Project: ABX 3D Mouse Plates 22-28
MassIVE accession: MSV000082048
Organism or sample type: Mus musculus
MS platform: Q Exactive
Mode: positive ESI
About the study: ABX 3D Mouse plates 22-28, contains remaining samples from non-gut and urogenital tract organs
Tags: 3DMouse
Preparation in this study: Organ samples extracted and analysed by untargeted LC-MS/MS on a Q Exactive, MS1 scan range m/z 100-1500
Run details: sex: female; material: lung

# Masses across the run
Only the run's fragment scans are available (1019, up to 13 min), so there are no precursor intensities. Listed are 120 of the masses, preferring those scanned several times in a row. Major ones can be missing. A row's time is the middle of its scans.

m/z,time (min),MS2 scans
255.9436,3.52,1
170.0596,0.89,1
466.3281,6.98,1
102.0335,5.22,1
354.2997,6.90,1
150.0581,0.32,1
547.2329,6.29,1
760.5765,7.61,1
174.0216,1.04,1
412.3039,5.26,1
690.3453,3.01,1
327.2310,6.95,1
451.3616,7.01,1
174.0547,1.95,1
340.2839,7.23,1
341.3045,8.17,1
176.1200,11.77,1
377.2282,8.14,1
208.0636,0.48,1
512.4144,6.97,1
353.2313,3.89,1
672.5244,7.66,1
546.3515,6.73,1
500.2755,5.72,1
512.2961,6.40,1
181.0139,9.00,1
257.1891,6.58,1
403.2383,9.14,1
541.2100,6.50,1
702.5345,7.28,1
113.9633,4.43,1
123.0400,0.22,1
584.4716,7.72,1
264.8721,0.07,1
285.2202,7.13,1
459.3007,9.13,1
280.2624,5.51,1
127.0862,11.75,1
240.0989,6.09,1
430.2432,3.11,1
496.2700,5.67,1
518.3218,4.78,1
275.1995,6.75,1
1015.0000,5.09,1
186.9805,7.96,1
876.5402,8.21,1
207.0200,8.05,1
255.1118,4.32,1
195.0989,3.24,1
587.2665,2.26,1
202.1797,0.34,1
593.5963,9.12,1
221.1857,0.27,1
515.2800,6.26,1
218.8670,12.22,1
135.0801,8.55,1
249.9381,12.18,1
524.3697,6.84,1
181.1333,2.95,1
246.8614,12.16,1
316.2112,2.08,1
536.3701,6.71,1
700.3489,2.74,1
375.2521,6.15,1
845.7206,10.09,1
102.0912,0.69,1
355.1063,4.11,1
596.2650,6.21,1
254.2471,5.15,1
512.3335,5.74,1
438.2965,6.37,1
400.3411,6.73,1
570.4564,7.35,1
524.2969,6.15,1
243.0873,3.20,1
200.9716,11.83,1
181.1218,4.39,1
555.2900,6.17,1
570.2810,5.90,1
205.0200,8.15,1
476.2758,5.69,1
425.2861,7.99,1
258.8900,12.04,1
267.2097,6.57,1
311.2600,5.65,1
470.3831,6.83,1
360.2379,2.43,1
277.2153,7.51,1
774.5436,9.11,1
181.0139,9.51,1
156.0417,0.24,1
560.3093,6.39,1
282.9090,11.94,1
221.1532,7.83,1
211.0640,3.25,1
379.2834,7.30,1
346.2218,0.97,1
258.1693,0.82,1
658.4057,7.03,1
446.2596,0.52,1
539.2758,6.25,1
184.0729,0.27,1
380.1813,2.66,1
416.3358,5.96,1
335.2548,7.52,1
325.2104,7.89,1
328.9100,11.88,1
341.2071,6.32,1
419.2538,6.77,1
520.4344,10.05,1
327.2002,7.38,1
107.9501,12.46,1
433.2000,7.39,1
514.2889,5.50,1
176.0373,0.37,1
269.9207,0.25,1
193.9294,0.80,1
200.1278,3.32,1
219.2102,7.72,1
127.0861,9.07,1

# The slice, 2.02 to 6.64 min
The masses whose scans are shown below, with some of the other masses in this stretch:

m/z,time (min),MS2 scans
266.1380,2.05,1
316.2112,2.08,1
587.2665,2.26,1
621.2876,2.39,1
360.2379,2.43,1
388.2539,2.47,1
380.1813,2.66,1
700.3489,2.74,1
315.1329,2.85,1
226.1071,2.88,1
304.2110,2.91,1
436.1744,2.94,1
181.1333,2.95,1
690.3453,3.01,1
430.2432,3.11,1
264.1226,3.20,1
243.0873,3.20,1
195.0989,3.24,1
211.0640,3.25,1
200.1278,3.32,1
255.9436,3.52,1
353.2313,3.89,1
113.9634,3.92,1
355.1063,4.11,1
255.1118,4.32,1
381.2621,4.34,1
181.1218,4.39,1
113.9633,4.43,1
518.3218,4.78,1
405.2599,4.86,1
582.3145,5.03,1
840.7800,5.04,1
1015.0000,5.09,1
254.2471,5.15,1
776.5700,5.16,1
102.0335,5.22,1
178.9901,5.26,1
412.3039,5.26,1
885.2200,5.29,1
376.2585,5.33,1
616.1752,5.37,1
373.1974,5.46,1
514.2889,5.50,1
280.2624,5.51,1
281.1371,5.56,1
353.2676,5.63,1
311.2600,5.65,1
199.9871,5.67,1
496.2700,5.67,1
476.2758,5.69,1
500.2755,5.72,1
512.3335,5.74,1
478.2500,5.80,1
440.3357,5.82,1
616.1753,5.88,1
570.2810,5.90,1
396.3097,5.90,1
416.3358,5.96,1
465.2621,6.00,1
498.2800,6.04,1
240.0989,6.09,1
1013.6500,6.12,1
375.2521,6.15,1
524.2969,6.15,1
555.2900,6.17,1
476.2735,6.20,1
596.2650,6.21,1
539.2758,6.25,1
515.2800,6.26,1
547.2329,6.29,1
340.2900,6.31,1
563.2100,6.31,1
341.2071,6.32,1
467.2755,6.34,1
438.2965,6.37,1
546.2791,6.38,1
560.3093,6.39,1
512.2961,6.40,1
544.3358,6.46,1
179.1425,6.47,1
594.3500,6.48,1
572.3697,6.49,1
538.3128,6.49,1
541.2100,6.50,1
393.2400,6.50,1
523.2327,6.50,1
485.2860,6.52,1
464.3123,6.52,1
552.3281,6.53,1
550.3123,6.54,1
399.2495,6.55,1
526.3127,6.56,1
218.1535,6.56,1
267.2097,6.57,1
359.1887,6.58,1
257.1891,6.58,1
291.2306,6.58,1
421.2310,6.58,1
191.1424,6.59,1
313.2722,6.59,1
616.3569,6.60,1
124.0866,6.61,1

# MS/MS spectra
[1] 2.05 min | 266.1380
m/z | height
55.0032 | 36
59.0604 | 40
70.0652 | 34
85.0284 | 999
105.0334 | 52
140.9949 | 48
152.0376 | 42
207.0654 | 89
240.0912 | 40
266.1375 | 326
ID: The ion is C14H20NO4+. Confidence 1.00.
Fragment ions:
m/z 266.1375 C14H20NO4+ (precursor)
m/z 207.0654 C11H11O4+ (C3H9N lost)
m/z 105.0334 C7H5O+ (C7H15NO3 lost)
m/z 85.0284 C4H5O2+ (C10H15NO2 lost)

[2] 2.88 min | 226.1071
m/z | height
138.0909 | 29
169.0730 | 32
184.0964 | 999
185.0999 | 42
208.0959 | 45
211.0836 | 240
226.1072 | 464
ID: Ion C11H16NO4+, likely [M+H]+ of C11H15NO4; structure open. Confidence 0.76.
Chance of each structure for C11H15NO4 [M+H]+:
N-(3,4,5-trimethoxyphenyl)acetamide, COc1cc(NC(C)=O)cc(OC)c1OC, p=18%
1-(2-amino-3,4,5-trimethoxyphenyl)ethanone, COc1cc(C(C)=O)c(N)c(OC)c1OC, p=16%
something else, p=66%
Fragment ions:
m/z 226.1072 C11H16NO4+ (precursor)
m/z 211.0836 C10H13NO4+•
m/z 208.0959 C11H14NO3+ (H2O lost)
m/z 184.0964 C9H14NO3+ (C2H2O lost)

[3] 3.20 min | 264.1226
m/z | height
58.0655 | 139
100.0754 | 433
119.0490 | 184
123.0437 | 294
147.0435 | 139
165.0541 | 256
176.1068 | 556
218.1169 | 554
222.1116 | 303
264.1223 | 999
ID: Ion C14H18NO4+, likely [M+H]+ of C14H17NO4; structure open. Confidence 0.99.
Chance of each structure for C14H17NO4 [M+H]+:
CC(=O)C=C(C)NC(Cc1ccc(O)cc1)C(=O)O (in silico), p=11%
something else, p=89%
Fragment ions:
m/z 264.1223 C14H18NO4+ (precursor)
m/z 222.1116 C12H16NO3+ (C2H2O lost)
m/z 218.1169 C13H16NO2+ (CH2O2 lost)
m/z 176.1068 C11H14NO+ (C3H4O3 lost)
m/z 165.0541 C9H9O3+ (C5H9NO lost)
m/z 147.0435 C9H7O2+ (C5H11NO2 lost)
m/z 123.0437 C7H7O2+ (C7H11NO2 lost)
m/z 119.0490 C8H7O+ (C6H11NO3 lost)
m/z 100.0754 C5H10NO+ (C9H8O3 lost)
m/z 58.0655 C3H8N+

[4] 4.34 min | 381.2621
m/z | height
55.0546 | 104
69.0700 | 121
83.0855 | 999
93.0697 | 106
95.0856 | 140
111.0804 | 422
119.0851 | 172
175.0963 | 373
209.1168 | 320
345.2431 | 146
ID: The ion is C22H37O5+. Confidence 0.99.
Fragment ions:
m/z 345.2431 C22H33O3+ (2 H2O lost)
m/z 209.1168 C12H17O3+ (C10H20O2 lost)
m/z 175.0963 C8H15O4+
m/z 119.0851 C9H11+
m/z 111.0804 C7H11O+
m/z 95.0856 C7H11+
m/z 93.0697 C7H9+
m/z 83.0855 C6H11+
m/z 69.0700 C5H9+
m/z 55.0546 C4H7+

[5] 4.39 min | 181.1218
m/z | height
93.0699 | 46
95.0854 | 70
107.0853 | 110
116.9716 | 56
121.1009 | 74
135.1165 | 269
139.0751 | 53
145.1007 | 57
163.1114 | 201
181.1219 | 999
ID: The ion is C11H17O2+. Possibly formed in the source. Confidence 1.00.
Fragment ions:
m/z 181.1219 C11H17O2+ (precursor)
m/z 163.1114 C11H15O+ (H2O lost)
m/z 145.1007 C11H13+ (2 H2O lost)
m/z 139.0751 C8H11O2+ (C3H6 lost)
m/z 135.1165 C10H15+ (CH2O2 lost)
m/z 121.1009 C9H13+ (C2H4O2 lost)
m/z 107.0853 C8H11+ (C3H6O2 lost)
m/z 95.0854 C7H11+ (C4H6O2 lost)
m/z 93.0699 C7H9+ (C4H8O2 lost)

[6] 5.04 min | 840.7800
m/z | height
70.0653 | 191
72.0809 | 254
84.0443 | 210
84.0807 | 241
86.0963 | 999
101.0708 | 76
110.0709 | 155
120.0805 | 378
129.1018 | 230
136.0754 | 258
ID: By mass alone: 136.0754 C8H10NO+, 129.1018 C6H13N2O+, 120.0805 C8H10N+, 110.0709 C5H8N3+, 101.0708 C4H9N2O+, 86.0963 C5H12N+, 84.0807 C5H10N+, 84.0443 C4H6NO+, 72.0809 C4H10N+, 70.0653 C4H8N+. Possible markers: 136.0754 (tyrosine immonium), 120.0805 (phenylalanine immonium), 110.0709 (histidine immonium).

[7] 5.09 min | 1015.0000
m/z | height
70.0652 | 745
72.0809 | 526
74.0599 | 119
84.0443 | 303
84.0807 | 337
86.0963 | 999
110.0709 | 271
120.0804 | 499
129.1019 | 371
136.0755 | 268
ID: By mass alone: 136.0755 C8H10NO+, 129.1019 C6H13N2O+, 120.0804 C8H10N+, 110.0709 C5H8N3+, 86.0963 C5H12N+, 84.0807 C5H10N+, 84.0443 C4H6NO+, 74.0599 C3H8NO+, 72.0809 C4H10N+, 70.0652 C4H8N+. Possible markers: 136.0755 (tyrosine immonium), 120.0804 (phenylalanine immonium), 110.0709 (histidine immonium).

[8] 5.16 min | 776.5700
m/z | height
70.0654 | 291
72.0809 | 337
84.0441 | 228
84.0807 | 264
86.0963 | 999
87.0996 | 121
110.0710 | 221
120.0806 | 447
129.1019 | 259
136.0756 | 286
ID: By mass alone: 136.0756 C8H10NO+, 129.1019 C6H13N2O+, 120.0806 C8H10N+, 110.0710 C5H8N3+, 86.0963 C5H12N+, 84.0807 C5H10N+, 84.0441 C4H6NO+, 72.0809 C4H10N+, 70.0654 C4H8N+. Possible markers: 136.0756 (tyrosine immonium), 120.0806 (phenylalanine immonium), 110.0710 (histidine immonium).

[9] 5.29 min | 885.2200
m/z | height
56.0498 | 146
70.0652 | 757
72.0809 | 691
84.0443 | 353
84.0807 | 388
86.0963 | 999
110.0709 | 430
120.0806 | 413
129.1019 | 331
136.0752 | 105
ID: By mass alone: 136.0752 C8H10NO+, 129.1019 C6H13N2O+, 120.0806 C8H10N+, 110.0709 C5H8N3+, 86.0963 C5H12N+, 84.0807 C5H10N+, 84.0443 C4H6NO+, 72.0809 C4H10N+, 70.0652 C4H8N+, 56.0498 C3H6N+. Possible markers: 120.0806 (phenylalanine immonium), 110.0709 (histidine immonium), 86.0963 (leucine or isoleucine immonium).

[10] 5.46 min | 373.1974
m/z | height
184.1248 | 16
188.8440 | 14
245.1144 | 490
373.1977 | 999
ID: The ion is C20H30NaO5+. Confidence 0.97.
Chance of each structure for C20H30O5 [M+Na]+:
O=C1OC(CO)(COC(=O)C2CCCCC2)CC1=CC1CCCCC1, p=11%
something else, p=89%
Fragment ions:
m/z 373.1977 C20H30NaO5+ (precursor)
m/z 245.1144 C13H18NaO3+ (C7H12O2 lost)

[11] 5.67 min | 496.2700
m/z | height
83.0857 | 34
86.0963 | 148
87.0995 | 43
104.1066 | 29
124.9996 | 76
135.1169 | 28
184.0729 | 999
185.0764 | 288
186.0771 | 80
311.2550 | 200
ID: Level 4: C24H35F2N5O4 | [M+H]+.
Fragment ions:
m/z 311.2550 C20H33F2+ (C4H3N5O4 lost)
m/z 86.0963 C5H12N+

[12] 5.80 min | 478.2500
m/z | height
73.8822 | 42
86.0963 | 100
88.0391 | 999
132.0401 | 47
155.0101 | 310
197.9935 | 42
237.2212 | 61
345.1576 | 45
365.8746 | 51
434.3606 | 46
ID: By mass alone: 88.0391 C3H6NO2+, 86.0963 C5H12N+.

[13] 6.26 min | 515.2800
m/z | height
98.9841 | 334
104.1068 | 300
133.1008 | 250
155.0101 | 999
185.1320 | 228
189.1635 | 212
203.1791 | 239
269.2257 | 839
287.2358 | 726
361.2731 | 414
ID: By mass alone: 133.1008 C10H13+, 104.1068 C5H14NO+. Possible markers: 104.1068 (choline).

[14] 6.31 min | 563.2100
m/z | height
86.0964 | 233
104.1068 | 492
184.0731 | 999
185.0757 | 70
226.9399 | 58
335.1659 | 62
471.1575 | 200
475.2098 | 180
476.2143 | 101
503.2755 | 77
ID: By mass alone: 104.1068 C5H14NO+, 86.0964 C5H12N+. Possible markers: 104.1068 (choline).

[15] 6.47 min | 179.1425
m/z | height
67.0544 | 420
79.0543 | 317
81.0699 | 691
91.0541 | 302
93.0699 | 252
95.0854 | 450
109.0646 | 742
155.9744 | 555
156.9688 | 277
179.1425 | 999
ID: Ion C12H19O+, likely [M+H]+ of C12H18O; structure open. Confidence 0.71.
Fragment ions:
m/z 179.1425 C12H19O+ (precursor)
m/z 109.0646 C7H9O+ (C5H10 lost)
m/z 95.0854 C7H11+ (C5H8O lost)
m/z 93.0699 C7H9+ (C5H10O lost)
m/z 91.0541 C7H7+ (C5H12O lost)
m/z 81.0699 C6H9+ (C6H10O lost)
m/z 79.0543 C6H7+ (C6H12O lost)
m/z 67.0544 C5H7+ (C7H12O lost)

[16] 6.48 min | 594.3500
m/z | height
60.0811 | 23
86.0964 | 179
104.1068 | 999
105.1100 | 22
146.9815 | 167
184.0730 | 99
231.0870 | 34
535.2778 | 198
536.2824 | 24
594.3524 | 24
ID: Tentatively the lipid LPC 22:4 (C30H54NO7P, [M+Na]+). Confidence 0.62.
Fragment ions:
m/z 594.3524 C30H54NNaO7P+ (precursor)
m/z 535.2778 C27H45NaO7P+ (C3H9N lost)
m/z 146.9815 C2H5NaO4P+
m/z 104.1068 C5H14NO+
m/z 86.0964 C5H12N+

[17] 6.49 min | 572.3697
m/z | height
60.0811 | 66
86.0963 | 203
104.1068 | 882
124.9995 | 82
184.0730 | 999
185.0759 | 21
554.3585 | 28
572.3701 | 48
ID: Appears at about the same time as scan 16, and together they fit one molecule, C30H54NO7P, as [M+Na]+ there and [M+H]+ here. Level 3: LPC 22:4 | C30H54NO7P | [M+H]+.
Fragment ions:
m/z 572.3701 C30H55NO7P+ (precursor)
m/z 184.0730 C5H15NO4P+
m/z 124.9995 C2H6O4P+
m/z 104.1068 C5H14NO+
m/z 86.0963 C5H12N+
m/z 60.0811 C3H10N+

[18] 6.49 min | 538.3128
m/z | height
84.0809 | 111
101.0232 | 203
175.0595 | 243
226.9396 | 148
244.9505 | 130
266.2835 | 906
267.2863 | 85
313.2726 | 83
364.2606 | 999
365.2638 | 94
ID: Tentatively the lipid PE O-20:2;O2 (C25H48NO9P, [M+H]+). Confidence 0.74.
Fragment ions:
m/z 364.2606 C18H39NO4P+ (C7H10O5 lost)
m/z 313.2726 C19H37O3+
m/z 266.2835 C18H36N+
m/z 175.0595 C7H11O5+
m/z 101.0232 C4H5O3+
m/z 84.0809 C5H10N+

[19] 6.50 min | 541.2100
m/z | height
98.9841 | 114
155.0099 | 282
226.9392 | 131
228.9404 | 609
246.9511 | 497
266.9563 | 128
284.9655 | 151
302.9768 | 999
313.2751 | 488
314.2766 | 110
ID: Not annotated.

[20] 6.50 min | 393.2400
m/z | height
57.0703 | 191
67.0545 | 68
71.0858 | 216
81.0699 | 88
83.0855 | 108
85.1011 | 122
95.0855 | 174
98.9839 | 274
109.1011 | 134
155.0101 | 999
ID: The ion is C19H38O6P+. Confidence 1.00.
Fragment ions:
m/z 155.0101 C3H8O5P+
m/z 109.1011 C8H13+
m/z 98.9839 H4O4P+
m/z 95.0855 C7H11+
m/z 85.1011 C6H13+
m/z 83.0855 C6H11+
m/z 81.0699 C6H9+
m/z 71.0858 C5H11+
m/z 67.0545 C5H7+
m/z 57.0703 C4H9+

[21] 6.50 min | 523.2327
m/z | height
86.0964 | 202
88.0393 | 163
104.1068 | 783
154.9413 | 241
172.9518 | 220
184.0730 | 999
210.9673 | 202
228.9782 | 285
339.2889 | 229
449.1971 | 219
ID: By mass alone: 104.1068 C5H14NO+, 88.0393 C3H6NO2+, 86.0964 C5H12N+. Possible markers: 104.1068 (choline).

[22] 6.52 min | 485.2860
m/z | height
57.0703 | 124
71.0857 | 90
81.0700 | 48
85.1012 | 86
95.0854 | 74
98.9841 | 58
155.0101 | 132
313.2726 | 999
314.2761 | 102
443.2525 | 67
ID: C22H45O9P, [M+H]+: LPG 16:0 or an isomer (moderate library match). Branching and the place of the chain on the backbone are not determined.
Fragment ions:
m/z 313.2726 C19H37O3+ (C3H9O6P lost)
m/z 155.0101 C3H8O5P+

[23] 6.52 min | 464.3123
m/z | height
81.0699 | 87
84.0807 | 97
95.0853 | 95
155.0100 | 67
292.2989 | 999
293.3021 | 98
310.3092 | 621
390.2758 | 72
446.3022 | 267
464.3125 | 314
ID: Ion C23H47NO6P+, likely [M+H]+ of C23H46NO6P; structure open. Confidence 0.98.
Chance of each structure for C23H46NO6P [M+H]+:
CCCCCC=CCC=CCCCCCCCCNCCOP(=O)(O)OCC(O)CO (in silico), p=13%
something else, p=87%
Fragment ions:
m/z 464.3125 C23H47NO6P+ (precursor)
m/z 446.3022 C23H45NO5P+ (H2O lost)
m/z 390.2758 C20H41NO4P+ (C3H6O2 lost)
m/z 310.3092 C20H40NO+ (C3H7O5P lost)
m/z 292.2989 C20H38N+ (C3H9O6P lost)
m/z 155.0100 C3H8O5P+
m/z 95.0853 C7H11+
m/z 84.0807 C5H10N+
m/z 81.0699 C6H9+

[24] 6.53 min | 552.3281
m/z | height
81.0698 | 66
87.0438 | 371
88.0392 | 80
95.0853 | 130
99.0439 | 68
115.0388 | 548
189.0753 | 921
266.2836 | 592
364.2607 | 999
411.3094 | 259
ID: Tentative composition C26H51NO9P+. Confidence 0.58.
Fragment ions:
m/z 411.3094 C24H43O5+ (C2H8NO4P lost)
m/z 364.2607 C18H39NO4P+ (C8H12O5 lost)
m/z 266.2836 C18H36N+
m/z 189.0753 C8H13O5+
m/z 115.0388 C5H7O3+
m/z 99.0439 C5H7O2+
m/z 95.0853 C7H11+
m/z 88.0392 C3H6NO2+
m/z 87.0438 C4H7O2+
m/z 81.0698 C6H9+

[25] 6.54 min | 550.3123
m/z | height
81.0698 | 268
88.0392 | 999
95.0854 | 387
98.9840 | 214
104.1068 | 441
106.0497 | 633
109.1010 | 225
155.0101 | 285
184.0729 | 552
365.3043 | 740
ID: Tentative composition C26H49NO9P+. This spectrum alone may not be enough to confirm it. Confidence 0.51.
Fragment ions:
m/z 365.3043 C23H41O3+ (C3H8NO6P lost)
m/z 184.0729 C5H15NO4P+
m/z 155.0101 C3H8O5P+
m/z 109.1010 C8H13+
m/z 106.0497 C3H8NO3+
m/z 104.1068 C5H14NO+
m/z 98.9840 H4O4P+
m/z 95.0854 C7H11+
m/z 88.0392 C3H6NO2+
m/z 81.0698 C6H9+

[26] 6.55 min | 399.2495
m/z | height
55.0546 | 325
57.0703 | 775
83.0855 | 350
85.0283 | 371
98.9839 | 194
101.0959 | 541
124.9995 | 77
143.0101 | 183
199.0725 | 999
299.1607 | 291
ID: Best structure, with high confidence: Tri(butoxyethyl)phosphate, CCCCOCCOP(=O)(OCCOCCCC)OCCOCCCC (C18H39O7P, [M+H]+). Confidence 0.96. Likely class: Organic phosphoric acids and derivatives.
Chance of each structure for C18H39O7P [M+H]+:
Tri(butoxyethyl)phosphate, CCCCOCCOP(=O)(OCCOCCCC)OCCOCCCC, p=96%
something else, p=4%
Fragment ions:
m/z 299.1607 C12H28O6P+ from *OP(=O)(OCCOCCCC)OCCOCCCC
m/z 199.0725 C6H16O5P+
m/z 143.0101 C2H8O5P+
m/z 124.9995 C2H6O4P+
m/z 101.0959 C6H13O+ from *CCOCCCC
m/z 98.9839 H4O4P+
m/z 85.0283 C4H5O2+
m/z 83.0855 C6H11+
m/z 57.0703 C4H9+ from *CCCC
m/z 55.0546 C4H7+

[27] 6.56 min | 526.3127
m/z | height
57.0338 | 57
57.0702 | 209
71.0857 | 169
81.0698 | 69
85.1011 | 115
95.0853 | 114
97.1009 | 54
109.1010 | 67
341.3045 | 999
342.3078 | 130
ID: The ion is C24H49NO9P+. Confidence 1.00.
Fragment ions:
m/z 341.3045 C21H41O3+ (C3H8NO6P lost)
m/z 109.1010 C8H13+
m/z 97.1009 C7H13+
m/z 95.0853 C7H11+
m/z 85.1011 C6H13+
m/z 81.0698 C6H9+
m/z 71.0857 C5H11+
m/z 57.0702 C4H9+
m/z 57.0338 C3H5O+

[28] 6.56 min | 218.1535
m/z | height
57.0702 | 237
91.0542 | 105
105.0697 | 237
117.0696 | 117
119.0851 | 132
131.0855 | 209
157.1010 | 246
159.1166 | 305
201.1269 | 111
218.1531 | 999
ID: The ion is C14H20NO+. Confidence 0.99.
Fragment ions:
m/z 218.1531 C14H20NO+ (precursor)
m/z 201.1269 C14H17O+ (NH3 lost)
m/z 159.1166 C12H15+ (C2H5NO lost)
m/z 157.1010 C12H13+ (C2H7NO lost)
m/z 131.0855 C10H11+ (C4H9NO lost)
m/z 119.0851 C9H11+ (C5H9NO lost)
m/z 117.0696 C9H9+ (C5H11NO lost)
m/z 105.0697 C8H9+ (C6H11NO lost)
m/z 91.0542 C7H7+ (C7H13NO lost)
m/z 57.0702 C4H9+ (C10H11NO lost)

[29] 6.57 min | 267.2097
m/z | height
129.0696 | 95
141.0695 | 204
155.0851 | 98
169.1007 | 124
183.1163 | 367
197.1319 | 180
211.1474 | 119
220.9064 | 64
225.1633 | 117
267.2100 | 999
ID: The ion is C20H27+. Confidence 0.97.
Chance of each structure for C20H28O [M+H-H2O]+:
Dehydroabietal, CC(C)c1ccc2c(c1)CCC1C(C)(C=O)CCCC21C, p=22%
something else, p=78%
Fragment ions:
m/z 267.2100 C20H27+ (precursor)
m/z 225.1633 C17H21+ (C3H6 lost)
m/z 211.1474 C16H19+ (C4H8 lost)
m/z 197.1319 C15H17+ (C5H10 lost)
m/z 183.1163 C14H15+ (C6H12 lost)
m/z 169.1007 C13H13+ (C7H14 lost)
m/z 155.0851 C12H11+ (C8H16 lost)
m/z 141.0695 C11H9+ (C9H18 lost)
m/z 129.0696 C10H9+ (C10H18 lost)

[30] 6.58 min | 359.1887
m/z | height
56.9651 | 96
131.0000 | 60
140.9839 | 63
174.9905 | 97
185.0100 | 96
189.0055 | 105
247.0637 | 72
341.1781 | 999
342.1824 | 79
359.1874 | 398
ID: Likely metal adduct ion. Confidence 0.57.

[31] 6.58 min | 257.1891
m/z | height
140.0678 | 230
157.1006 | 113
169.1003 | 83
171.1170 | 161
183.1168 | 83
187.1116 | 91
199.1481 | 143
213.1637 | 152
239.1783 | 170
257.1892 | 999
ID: The ion is C18H25O+. Confidence 1.00.
Fragment ions:
m/z 257.1892 C18H25O+ (precursor)
m/z 239.1783 C18H23+ (H2O lost)
m/z 213.1637 C16H21+ (C2H4O lost)
m/z 199.1481 C15H19+ (C3H6O lost)
m/z 187.1116 C13H15O+ (C5H10 lost)
m/z 183.1168 C14H15+ (C4H10O lost)
m/z 171.1170 C13H15+ (C5H10O lost)
m/z 169.1003 C13H13+ (C5H12O lost)
m/z 157.1006 C12H13+ (C6H12O lost)

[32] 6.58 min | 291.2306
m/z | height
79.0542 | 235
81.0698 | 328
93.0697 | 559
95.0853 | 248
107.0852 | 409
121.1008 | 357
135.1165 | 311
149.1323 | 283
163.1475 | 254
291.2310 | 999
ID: The ion is C19H31O2+. Confidence 1.00.
Fragment ions:
m/z 291.2310 C19H31O2+ (precursor)
m/z 163.1475 C12H19+ (C7H12O2 lost)
m/z 149.1323 C11H17+ (C8H14O2 lost)
m/z 135.1165 C10H15+ (C9H16O2 lost)
m/z 121.1008 C9H13+ (C10H18O2 lost)
m/z 107.0852 C8H11+ (C11H20O2 lost)
m/z 95.0853 C7H11+ (C12H20O2 lost)
m/z 93.0697 C7H9+ (C12H22O2 lost)
m/z 81.0698 C6H9+
m/z 79.0542 C6H7+

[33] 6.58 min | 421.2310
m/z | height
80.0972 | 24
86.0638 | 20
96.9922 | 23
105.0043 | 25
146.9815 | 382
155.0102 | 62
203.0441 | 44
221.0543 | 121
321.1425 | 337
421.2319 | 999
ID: Appears at about the same time as scan 26, and together they fit one molecule, C18H39O7P, as [M+H]+ there and [M+Na]+ here. So this ion is probably C18H39NaO7P+.
Chance of each structure for C18H39O7P [M+Na]+:
Tri(butoxyethyl)phosphate, CCCCOCCOP(=O)(OCCOCCCC)OCCOCCCC, p=17%
something else, p=83%
Fragment ions:
m/z 421.2319 C18H39NaO7P+ (precursor)
m/z 321.1425 C12H27NaO6P+ (C6H12O lost)
m/z 221.0543 C6H15NaO5P+
m/z 203.0441 C6H13NaO4P+
m/z 146.9815 C2H5NaO4P+
m/z 96.9922 C4HO3+

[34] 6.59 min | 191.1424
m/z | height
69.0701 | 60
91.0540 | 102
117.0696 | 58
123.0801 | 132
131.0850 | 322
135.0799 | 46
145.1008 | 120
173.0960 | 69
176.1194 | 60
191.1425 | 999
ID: The ion is C13H19O+. Confidence 1.00.
Chance of each structure for C13H18O [M+H]+:
3-(4-Isopropylphenyl)isobutyraldehyde, CC(C=O)Cc1ccc(C(C)C)cc1, p=21%
4-(4-propan-2-ylphenyl)but-3-en-2-ol, CC(O)C=Cc1ccc(C(C)C)cc1, p=3%
something else, p=76%
Fragment ions:
m/z 191.1425 C13H19O+ (precursor)
m/z 176.1194 C12H16O+•
m/z 145.1008 C11H13+ (C2H6O lost)
m/z 135.0799 C9H11O+ (C4H8 lost)
m/z 131.0850 C10H11+ (C3H8O lost)
m/z 123.0801 C8H11O+ (C5H8 lost)
m/z 117.0696 C9H9+ (C4H10O lost)
m/z 91.0540 C7H7+ (C6H12O lost)
m/z 69.0701 C5H9+ (C8H10O lost)

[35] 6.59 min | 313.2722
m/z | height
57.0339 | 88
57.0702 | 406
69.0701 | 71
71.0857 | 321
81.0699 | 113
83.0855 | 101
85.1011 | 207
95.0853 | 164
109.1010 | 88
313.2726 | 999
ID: The ion is C19H37O3+. Confidence 1.00.
Fragment ions:
m/z 313.2726 C19H37O3+ (precursor)
m/z 109.1010 C8H13+
m/z 95.0853 C7H11+
m/z 85.1011 C6H13+
m/z 83.0855 C6H11+
m/z 81.0699 C6H9+
m/z 71.0857 C5H11+
m/z 69.0701 C5H9+
m/z 57.0702 C4H9+
m/z 57.0339 C3H5O+

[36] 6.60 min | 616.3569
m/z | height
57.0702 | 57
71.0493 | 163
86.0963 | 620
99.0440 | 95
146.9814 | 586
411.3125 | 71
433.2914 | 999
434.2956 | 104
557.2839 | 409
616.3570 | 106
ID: Tentatively the lipid PC 21:1;O (C29H56NO9P, [M+Na]+). Confidence 0.59.
Fragment ions:
m/z 616.3570 C29H56NNaO9P+ (precursor)
m/z 557.2839 C26H47NaO9P+ (C3H9N lost)
m/z 433.2914 C24H42NaO5+ (C5H14NO4P lost)
m/z 146.9814 C2H5NaO4P+
m/z 99.0440 C5H7O2+
m/z 86.0963 C5H12N+
m/z 71.0493 C4H7O+
m/z 57.0702 C4H9+

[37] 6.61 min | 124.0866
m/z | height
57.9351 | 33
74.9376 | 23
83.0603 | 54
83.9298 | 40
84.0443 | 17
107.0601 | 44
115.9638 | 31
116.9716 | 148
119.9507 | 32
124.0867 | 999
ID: The ion is C6H10N3+.

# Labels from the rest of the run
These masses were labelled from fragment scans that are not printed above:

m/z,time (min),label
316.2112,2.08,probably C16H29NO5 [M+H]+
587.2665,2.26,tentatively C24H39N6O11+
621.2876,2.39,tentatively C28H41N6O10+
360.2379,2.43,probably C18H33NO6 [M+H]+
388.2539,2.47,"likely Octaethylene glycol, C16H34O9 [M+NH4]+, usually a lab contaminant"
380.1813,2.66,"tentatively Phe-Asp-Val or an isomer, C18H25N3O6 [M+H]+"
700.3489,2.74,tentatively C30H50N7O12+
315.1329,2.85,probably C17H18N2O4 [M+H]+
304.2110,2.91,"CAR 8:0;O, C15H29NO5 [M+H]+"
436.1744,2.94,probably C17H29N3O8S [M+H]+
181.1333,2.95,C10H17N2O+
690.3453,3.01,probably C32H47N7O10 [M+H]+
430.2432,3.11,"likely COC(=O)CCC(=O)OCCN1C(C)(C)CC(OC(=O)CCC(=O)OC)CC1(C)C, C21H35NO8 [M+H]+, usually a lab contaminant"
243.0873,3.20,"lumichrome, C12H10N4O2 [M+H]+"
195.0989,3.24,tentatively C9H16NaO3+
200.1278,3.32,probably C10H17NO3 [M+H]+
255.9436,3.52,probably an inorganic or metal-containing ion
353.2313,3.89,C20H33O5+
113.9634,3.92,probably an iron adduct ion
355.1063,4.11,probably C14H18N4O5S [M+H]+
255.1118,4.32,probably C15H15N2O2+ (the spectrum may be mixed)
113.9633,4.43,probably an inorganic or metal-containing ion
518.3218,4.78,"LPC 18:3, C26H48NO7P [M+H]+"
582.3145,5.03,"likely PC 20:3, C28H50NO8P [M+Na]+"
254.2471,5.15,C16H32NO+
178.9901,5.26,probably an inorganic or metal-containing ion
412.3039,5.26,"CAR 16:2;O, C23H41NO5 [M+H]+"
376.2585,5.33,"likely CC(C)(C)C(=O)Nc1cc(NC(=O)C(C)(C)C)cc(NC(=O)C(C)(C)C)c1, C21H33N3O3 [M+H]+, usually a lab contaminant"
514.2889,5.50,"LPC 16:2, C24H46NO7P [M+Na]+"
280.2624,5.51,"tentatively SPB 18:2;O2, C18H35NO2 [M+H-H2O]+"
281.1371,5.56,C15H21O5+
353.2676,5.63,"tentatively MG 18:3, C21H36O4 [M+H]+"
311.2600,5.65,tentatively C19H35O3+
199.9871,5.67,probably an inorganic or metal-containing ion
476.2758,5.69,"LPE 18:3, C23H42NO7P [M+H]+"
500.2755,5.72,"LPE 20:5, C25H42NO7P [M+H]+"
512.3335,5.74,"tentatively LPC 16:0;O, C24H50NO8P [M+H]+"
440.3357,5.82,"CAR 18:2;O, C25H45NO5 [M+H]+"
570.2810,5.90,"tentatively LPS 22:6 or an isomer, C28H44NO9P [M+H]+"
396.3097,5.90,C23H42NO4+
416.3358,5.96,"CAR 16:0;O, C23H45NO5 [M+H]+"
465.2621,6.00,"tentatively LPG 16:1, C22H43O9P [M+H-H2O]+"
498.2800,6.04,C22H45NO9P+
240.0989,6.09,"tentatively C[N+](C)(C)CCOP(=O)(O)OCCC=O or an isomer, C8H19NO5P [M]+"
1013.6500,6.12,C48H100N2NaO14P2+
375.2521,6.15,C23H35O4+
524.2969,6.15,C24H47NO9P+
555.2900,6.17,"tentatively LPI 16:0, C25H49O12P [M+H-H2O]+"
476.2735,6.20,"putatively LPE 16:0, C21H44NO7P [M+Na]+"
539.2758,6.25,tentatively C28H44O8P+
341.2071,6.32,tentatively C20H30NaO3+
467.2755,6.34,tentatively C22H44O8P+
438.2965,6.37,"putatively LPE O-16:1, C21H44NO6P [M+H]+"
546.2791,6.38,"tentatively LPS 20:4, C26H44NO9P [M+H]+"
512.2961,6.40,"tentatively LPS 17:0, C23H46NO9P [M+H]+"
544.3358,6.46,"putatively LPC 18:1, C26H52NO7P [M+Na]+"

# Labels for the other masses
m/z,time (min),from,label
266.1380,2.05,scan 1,C14H20NO4+
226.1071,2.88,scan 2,probably C11H15NO4 [M+H]+
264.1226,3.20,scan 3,probably C14H17NO4 [M+H]+
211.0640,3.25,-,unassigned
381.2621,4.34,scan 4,C22H37O5+
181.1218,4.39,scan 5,C11H17O2+
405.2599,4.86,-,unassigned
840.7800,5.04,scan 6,unassigned
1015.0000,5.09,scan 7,unassigned
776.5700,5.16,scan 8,unassigned
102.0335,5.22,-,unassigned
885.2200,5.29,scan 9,unassigned
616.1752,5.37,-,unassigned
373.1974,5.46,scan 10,C20H30NaO5+
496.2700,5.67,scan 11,probably C24H35F2N5O4 [M+H]+
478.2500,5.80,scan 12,unassigned
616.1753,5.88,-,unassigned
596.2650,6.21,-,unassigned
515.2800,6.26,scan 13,unassigned
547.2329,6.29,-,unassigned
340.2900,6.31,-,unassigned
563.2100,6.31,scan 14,unassigned
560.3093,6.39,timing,probably [M+K]+ of the molecule that gives 544.3358 (putatively LPC 18:1)
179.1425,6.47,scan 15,probably C12H18O [M+H]+
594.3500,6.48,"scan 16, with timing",probably [M+Na]+ of the molecule that gives 572.3697 (LPC 22:4)
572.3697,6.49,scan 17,"LPC 22:4, C30H54NO7P [M+H]+"
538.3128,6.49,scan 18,"tentatively PE O-20:2;O2, C25H48NO9P [M+H]+"
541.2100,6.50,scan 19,unassigned
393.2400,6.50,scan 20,C19H38O6P+
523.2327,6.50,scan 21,unassigned
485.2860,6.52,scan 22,"tentatively LPG 16:0 or an isomer, C22H45O9P [M+H]+"
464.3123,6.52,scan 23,probably C23H46NO6P [M+H]+
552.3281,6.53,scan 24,tentatively C26H51NO9P+
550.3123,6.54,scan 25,tentatively C26H49NO9P+
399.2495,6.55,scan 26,"Tri(butoxyethyl)phosphate, C18H39O7P [M+H]+, usually a lab contaminant"
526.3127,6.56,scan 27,C24H49NO9P+
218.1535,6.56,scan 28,C14H20NO+
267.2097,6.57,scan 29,C20H27+
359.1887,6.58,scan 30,probably a metal adduct ion
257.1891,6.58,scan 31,C18H25O+
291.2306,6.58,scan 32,C19H31O2+
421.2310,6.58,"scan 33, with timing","probably [M+Na]+ of the molecule that gives 399.2495 (Tri(butoxyethyl)phosphate), usually a lab contaminant"
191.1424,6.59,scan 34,C13H19O+
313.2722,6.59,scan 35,C19H37O3+
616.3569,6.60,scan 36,"tentatively PC 21:1;O, C29H56NO9P [M+Na]+"
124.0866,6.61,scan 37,probably C6H10N3+

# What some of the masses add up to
- At 6.46 min, 2 masses probably come from one molecule, putatively LPC 18:1 (C26H52NO7P): 544.3358 [M+Na]+ and 560.3093 [M+K]+.
- At 6.49 min, 2 masses probably come from one molecule, LPC 22:4 (C30H54NO7P): 572.3697 [M+H]+ and 594.3500 [M+Na]+.
- At 6.55 min, 2 masses probably come from one molecule, Tri(butoxyethyl)phosphate (C18H39O7P), usually a lab contaminant: 399.2495 [M+H]+ and 421.2310 [M+Na]+.